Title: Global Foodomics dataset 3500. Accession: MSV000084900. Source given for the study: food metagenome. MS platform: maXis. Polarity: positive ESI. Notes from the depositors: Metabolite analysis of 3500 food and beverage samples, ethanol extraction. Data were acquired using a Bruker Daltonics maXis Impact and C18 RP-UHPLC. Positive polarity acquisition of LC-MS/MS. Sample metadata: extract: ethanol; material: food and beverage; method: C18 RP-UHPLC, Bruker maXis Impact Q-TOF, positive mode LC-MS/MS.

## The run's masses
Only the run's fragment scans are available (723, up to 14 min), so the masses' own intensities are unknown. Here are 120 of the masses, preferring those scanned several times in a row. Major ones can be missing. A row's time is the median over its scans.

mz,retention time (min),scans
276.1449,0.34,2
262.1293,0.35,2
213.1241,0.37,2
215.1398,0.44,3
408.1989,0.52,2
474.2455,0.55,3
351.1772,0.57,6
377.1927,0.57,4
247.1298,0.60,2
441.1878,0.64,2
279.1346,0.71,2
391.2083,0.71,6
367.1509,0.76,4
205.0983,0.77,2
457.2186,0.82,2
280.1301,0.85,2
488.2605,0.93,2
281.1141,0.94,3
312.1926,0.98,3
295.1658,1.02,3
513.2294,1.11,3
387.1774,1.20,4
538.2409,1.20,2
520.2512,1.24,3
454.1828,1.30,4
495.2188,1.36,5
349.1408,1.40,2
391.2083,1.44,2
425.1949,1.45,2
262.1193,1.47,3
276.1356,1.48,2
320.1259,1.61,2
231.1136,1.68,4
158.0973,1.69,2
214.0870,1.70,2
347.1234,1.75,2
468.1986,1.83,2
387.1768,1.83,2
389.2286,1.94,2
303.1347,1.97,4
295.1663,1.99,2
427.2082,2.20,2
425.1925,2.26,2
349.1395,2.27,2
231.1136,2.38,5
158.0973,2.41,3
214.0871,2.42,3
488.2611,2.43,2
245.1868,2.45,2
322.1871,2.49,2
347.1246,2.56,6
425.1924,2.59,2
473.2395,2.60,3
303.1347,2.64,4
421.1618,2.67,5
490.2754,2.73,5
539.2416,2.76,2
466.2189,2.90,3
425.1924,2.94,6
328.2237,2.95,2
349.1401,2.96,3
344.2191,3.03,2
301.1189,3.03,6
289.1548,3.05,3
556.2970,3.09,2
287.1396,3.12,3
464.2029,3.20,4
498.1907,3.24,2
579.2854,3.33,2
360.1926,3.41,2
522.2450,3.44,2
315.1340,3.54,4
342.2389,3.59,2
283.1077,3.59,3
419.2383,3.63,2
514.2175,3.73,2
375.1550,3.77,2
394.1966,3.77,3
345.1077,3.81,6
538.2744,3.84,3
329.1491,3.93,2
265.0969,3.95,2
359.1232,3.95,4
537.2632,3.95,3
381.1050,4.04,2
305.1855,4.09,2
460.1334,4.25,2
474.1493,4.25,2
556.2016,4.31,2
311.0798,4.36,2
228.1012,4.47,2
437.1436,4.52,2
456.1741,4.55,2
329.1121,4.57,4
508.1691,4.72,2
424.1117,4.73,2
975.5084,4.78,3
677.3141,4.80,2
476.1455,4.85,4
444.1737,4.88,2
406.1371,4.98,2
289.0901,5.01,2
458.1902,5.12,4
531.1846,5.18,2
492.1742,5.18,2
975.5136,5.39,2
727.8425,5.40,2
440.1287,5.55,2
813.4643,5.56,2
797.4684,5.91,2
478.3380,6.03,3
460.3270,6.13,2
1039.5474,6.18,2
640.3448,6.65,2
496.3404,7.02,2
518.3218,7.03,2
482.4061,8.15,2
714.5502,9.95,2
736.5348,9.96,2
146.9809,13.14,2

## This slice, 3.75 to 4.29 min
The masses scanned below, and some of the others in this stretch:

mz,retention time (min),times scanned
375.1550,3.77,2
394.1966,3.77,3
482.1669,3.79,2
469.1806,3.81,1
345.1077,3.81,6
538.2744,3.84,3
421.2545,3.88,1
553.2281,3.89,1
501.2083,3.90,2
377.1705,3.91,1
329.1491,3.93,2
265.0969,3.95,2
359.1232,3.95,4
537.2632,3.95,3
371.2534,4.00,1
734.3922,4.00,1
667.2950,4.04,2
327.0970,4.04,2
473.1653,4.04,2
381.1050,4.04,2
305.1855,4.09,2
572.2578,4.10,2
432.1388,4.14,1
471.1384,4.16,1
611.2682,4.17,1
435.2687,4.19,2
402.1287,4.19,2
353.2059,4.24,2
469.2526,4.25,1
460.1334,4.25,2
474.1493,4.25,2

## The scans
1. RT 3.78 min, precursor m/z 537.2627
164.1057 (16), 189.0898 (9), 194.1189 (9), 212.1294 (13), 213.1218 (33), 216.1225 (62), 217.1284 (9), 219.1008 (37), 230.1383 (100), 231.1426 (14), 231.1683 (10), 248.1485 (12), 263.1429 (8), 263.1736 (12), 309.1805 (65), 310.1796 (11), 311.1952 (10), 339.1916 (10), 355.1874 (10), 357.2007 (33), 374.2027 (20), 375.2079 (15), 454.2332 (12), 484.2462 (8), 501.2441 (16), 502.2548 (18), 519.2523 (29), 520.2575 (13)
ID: Mass differences fit H2O to 519.2523, 2 H2O to 501.2441, C6H12O6 to 357.2007.

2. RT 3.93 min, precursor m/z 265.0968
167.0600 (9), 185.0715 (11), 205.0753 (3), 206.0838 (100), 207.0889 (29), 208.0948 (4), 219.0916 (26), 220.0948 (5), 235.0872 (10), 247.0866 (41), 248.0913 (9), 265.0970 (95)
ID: Likely Perlolyrine, OCc1ccc(-c2nccc3c2[nH]c2ccccc23)o1 (C16H12N2O2, [M+H]+).
Annotated peaks:
- 265.0970: precursor
- 247.0866: C16H11N2O+ (loss of H2O)
- 235.0872: C15H11N2O+ (loss of CH2O)
- 219.0916: C15H11N2+ (loss of CH2O2)
- 206.0838: C14H10N2+•
- 185.0715: C11H9N2O+ (loss of C5H4O)
Candidates for C16H12N2O2 [M+H]+, with the chance of each:
- 0.74 Perlolyrine, OCc1ccc(-c2nccc3c2[nH]c2ccccc23)o1
- 0.26 none of these

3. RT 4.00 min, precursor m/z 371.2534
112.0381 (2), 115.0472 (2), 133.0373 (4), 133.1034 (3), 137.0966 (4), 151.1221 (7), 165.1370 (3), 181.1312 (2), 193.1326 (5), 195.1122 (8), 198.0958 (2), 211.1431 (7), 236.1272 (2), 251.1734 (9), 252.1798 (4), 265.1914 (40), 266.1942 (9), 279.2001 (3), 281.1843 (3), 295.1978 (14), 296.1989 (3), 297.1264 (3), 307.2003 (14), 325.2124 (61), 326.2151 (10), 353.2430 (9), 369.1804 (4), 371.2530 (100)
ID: Mass differences fit H2O to 353.2430, C2H6O to 325.2124. Ranked ion formulas (unconfirmed): C17H34F3N2O3+ 0.09.

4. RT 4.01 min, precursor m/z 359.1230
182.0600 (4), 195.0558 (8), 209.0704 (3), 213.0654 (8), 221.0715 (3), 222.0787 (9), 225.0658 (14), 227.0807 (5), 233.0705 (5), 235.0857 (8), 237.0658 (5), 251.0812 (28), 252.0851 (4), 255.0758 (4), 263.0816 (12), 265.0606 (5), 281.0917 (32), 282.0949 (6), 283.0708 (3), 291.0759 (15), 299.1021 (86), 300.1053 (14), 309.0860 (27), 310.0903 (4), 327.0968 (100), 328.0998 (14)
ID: Likely formula C18H18N2O6 ([M+H]+, ion C18H19N2O6+).

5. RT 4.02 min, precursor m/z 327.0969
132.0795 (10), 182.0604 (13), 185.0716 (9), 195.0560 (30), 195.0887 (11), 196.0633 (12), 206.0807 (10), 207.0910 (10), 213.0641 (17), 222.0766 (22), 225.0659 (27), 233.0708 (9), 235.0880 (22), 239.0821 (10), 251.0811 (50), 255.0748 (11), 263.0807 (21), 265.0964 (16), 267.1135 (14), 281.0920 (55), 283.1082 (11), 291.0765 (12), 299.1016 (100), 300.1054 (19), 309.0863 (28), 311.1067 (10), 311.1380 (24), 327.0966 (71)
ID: Mass differences fit H2O to 309.0863, CO to 299.1016, CH2O2 to 281.0920, C5H8O4 to 195.0560.

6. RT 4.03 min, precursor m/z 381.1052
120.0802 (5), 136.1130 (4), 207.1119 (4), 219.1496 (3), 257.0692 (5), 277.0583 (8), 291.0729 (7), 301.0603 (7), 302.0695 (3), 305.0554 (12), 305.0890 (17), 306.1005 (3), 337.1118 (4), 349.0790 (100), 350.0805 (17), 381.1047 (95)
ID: Mass differences fit CH4O to 349.0790. Ranked ion formulas (unconfirmed): C16H21N4O3S2+ 0.21.

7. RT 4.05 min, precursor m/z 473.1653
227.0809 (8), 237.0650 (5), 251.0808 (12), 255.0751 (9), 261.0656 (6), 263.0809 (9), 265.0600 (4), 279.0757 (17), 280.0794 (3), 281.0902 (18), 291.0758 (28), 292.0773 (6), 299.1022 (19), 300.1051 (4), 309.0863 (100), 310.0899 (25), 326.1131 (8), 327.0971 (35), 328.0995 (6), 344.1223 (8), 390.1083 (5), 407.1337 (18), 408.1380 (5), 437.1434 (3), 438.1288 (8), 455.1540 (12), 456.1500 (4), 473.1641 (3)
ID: Likely formula C22H24N4O8 ([M+H]+, ion C22H25N4O8+).
Annotated peaks:
- 473.1641: precursor
- 407.1337: C18H21N3O8+•
- 299.1022: C13H17NO7+•
- 291.0758: C14H13NO6+•
- 281.0902: C11H13N4O5+
- 279.0757: C13H13NO6+•
- 261.0656: C16H9N2O2+
- 251.0808: C12H13NO5+•

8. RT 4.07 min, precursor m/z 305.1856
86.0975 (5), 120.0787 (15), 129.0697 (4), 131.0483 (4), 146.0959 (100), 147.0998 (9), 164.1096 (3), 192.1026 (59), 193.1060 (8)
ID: Ion formula probably C17H25N2O3+. This scan alone may not settle the call.

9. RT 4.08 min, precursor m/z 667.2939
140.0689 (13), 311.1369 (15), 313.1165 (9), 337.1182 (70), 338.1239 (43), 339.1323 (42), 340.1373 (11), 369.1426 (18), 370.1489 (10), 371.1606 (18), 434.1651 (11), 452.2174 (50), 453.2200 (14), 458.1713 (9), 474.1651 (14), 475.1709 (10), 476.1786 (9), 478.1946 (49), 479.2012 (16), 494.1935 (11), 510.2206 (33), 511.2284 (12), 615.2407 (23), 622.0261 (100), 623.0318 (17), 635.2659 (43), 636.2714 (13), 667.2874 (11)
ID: Likely formula C34H42N4O10 ([M+H]+, ion C34H43N4O10+).
Annotated peaks:
- 510.2206: C24H34N2O10+•
- 494.1935: C26H28N3O7+
- 478.1946: C23H30N2O9+•
- 475.1709: C23H27N2O9+
- 474.1651: C23H26N2O9+•
- 458.1713: C26H24N3O5+
- 452.2174: C22H32N2O8+•
- 434.1651: C16H26N4O10+•
- 371.1606: C20H23N2O5+
- 370.1489: C12H24N3O10+
- 369.1426: C15H21N4O7+
- 337.1182: C19H17N2O4+
- 313.1165: C12H17N4O6+
Candidates for C34H42N4O10 [M+H]+, with the chance of each:
- 0.16 COC(=O)C1C(=O)c2c([nH]c(CC3NC(=O)C(C)=C3CCO)c2C)C1c1[nH]c(CC2NC(=O)C(C(O)CO)=C2C)c(C)c1CCC(=O)O (in silico)
- 0.84 none of these

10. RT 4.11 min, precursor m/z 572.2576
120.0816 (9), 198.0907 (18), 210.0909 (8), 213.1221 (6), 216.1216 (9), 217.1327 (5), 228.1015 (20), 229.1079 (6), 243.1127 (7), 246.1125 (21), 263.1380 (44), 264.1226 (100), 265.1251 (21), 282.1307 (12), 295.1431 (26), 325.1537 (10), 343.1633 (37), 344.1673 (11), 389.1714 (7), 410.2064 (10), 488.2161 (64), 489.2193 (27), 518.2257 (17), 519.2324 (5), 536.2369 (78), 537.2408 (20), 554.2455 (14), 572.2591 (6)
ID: Likely formula C29H37N3O9 ([M+H]+, ion C29H38N3O9+).
Annotated peaks:
- 572.2591: precursor
- 518.2257: C26H34N2O9+•
- 488.2161: C25H32N2O8+•
- 410.2064: C20H30N2O7+•
- 389.1714: C20H25N2O6+
- 343.1633: C16H25NO7+•
- 325.1537: C16H23NO6+•
- 295.1431: C15H21NO5+•
- 246.1125: C14H16NO3+
- 243.1127: C14H15N2O2+
- 229.1079: C11H17O5+
- 228.1015: C11H16O5+•
- 198.0907: C10H14O4+•
- 120.0816: C8H10N+
Candidates for C29H37N3O9 [M+H]+, with the chance of each:
- 0.20 O=C(O)C(Cc1ccccc1)NC(=O)C1CCCN1C(=O)C(Cc1ccccc1)NCC(=O)C(O)C(O)C(O)CO (in silico)
- 0.80 none of these

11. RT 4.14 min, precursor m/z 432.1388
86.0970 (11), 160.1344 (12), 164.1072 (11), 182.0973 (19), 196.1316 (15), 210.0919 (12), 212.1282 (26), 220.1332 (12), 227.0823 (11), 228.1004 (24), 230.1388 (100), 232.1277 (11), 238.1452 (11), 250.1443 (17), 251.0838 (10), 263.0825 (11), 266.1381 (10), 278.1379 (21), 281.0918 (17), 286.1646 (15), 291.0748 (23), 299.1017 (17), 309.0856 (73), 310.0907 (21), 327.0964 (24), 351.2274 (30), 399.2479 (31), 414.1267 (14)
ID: By mass alone: 160.1344 C8H18NO2+, 86.0970 C5H12N+.

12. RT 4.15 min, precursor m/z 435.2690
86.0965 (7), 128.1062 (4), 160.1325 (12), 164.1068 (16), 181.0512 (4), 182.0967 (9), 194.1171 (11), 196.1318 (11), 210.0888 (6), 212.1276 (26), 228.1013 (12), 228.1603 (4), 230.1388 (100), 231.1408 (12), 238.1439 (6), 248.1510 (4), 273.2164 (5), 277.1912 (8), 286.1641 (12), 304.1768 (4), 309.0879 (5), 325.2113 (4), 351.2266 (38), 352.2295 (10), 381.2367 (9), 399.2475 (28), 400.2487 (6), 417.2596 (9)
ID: Mass differences fit 2 H2O to 399.2475. By mass alone: 86.0965 C5H12N+.

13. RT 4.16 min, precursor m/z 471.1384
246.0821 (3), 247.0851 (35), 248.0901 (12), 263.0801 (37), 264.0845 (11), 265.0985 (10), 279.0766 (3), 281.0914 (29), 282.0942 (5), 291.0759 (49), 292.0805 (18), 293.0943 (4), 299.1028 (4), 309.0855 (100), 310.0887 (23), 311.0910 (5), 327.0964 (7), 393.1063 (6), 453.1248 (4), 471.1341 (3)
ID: Likely formula C23H22N2O9 ([M+H]+, ion C23H23N2O9+).
Annotated peaks:
- 309.0855: C14H15NO7+•
- 293.0943: C17H13N2O3+
- 291.0759: C14H13NO6+•
- 281.0914: C13H15NO6+•
- 265.0985: C16H13N2O2+
- 263.0801: C13H13NO5+•
- 247.0851: C13H13NO4+•

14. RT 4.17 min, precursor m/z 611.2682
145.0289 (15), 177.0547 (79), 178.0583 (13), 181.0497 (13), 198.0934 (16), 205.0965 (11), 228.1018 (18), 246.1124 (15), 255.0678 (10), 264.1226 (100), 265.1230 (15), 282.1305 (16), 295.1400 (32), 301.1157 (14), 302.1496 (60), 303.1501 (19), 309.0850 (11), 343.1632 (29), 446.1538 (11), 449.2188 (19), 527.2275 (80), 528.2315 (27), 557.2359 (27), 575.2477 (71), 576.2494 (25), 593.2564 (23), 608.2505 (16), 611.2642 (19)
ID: Mass differences fit 2 H2O to 575.2477, 3 H2O to 557.2359, C6H10O5 to 449.2188.

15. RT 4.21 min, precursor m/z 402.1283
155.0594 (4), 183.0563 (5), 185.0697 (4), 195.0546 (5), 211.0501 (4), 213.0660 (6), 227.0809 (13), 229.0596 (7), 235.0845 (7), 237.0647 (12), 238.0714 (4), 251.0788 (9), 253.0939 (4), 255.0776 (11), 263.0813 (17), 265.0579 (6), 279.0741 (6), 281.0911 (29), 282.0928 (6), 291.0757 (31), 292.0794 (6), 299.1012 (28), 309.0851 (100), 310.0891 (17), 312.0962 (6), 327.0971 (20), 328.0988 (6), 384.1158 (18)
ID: Likely formula C19H19N3O7 ([M+H]+, ion C19H20N3O7+).
Annotated peaks:
- 309.0851: C14H15NO7+•
- 299.1012: C13H17NO7+•
- 291.0757: C14H13NO6+•
- 281.0911: C13H15NO6+•
- 263.0813: C16H11N2O2+
- 255.0776: C14H11N2O3+
- 238.0714: C11H12NO5+
- 237.0647: C11H11NO5+•
- 227.0809: C10H13NO5+•
- 213.0660: C12H9N2O2+
- 211.0501: C12H7N2O2+
- 183.0563: C11H7N2O+

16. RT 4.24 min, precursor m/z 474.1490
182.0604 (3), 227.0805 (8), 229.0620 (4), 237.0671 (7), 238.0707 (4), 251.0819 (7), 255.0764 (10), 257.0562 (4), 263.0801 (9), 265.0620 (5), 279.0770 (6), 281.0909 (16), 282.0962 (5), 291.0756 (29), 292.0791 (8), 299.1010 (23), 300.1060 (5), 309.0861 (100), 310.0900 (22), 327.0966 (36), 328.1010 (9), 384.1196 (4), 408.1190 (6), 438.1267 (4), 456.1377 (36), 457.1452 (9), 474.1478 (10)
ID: Likely formula C22H23N3O9 ([M+H]+, ion C22H24N3O9+).
Annotated peaks:
- 474.1478: precursor
- 384.1196: C19H18N3O6+ (loss of C3H6O3)
- 327.0966: C14H17NO8+•
- 309.0861: C14H15NO7+•
- 299.1010: C13H17NO7+•
- 291.0756: C14H13NO6+•
- 281.0909: C13H15NO6+•
- 279.0770: C16H11N2O3+
- 265.0620: C15H9N2O3+
- 255.0764: C14H11N2O3+
- 251.0819: C15H11N2O2+
- 237.0671: C14H9N2O2+
Candidates for C22H23N3O9 [M+H]+, with the chance of each:
- 0.11 O=C(O)CCC(NC(=O)c1cc2c([nH]c3ccccc32)c(C(=O)CC(O)C(O)CO)n1)C(=O)O (in silico)
- 0.89 none of these

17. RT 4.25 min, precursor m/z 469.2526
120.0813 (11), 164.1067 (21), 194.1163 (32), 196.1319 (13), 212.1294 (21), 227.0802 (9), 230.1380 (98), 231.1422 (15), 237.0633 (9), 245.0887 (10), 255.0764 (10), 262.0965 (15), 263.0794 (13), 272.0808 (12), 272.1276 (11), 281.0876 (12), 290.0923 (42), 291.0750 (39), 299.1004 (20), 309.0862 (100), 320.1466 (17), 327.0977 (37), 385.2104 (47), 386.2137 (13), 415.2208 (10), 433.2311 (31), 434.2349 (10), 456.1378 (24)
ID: Mass differences fit 2 H2O to 433.2311. By mass alone: 120.0813 C8H10N+.

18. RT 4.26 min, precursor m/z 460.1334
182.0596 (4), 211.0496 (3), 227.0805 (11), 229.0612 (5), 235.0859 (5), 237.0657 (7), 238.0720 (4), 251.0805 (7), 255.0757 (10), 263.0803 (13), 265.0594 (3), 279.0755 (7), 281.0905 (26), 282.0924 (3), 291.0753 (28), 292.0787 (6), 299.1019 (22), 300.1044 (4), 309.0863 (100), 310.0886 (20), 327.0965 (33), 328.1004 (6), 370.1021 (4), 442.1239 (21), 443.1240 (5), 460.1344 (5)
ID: Likely formula C21H21N3O9 ([M+H]+, ion C21H22N3O9+).
Annotated peaks:
- 460.1344: precursor
- 327.0965: C14H17NO8+•
- 309.0863: C14H15NO7+•
- 299.1019: C13H17NO7+•
- 291.0753: C14H13NO6+•
- 281.0905: C13H15NO6+•
- 263.0803: C13H13NO5+•
- 237.0657: C14H9N2O2+
- 229.0612: C12H9N2O3+
- 227.0805: C10H13NO5+•

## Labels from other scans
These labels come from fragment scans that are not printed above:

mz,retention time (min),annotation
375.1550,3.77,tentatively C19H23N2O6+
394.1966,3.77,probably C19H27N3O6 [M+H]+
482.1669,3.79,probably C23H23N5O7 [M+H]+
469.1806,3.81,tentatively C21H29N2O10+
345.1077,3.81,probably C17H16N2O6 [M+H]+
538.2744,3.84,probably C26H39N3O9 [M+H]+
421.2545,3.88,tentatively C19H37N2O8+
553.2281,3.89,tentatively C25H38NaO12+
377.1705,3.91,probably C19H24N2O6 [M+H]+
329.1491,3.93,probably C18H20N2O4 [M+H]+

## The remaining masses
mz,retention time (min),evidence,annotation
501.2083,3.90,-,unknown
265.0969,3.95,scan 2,"likely Perlolyrine, C16H12N2O2 [M+H]+"
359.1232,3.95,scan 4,probably C18H18N2O6 [M+H]+
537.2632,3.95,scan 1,unknown
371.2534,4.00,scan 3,unknown
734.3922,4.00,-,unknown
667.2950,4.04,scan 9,probably C34H42N4O10 [M+H]+
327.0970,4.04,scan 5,unknown
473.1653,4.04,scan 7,probably C22H24N4O8 [M+H]+
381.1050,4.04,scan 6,unknown
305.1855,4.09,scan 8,tentatively C17H25N2O3+
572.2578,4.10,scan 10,probably C29H37N3O9 [M+H]+
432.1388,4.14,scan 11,unknown
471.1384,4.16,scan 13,probably C23H22N2O9 [M+H]+
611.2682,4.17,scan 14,unknown
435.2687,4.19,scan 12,unknown
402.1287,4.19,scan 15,probably C19H19N3O7 [M+H]+
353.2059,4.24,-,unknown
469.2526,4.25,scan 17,unknown
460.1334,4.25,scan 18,probably C21H21N3O9 [M+H]+
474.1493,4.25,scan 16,probably C22H23N3O9 [M+H]+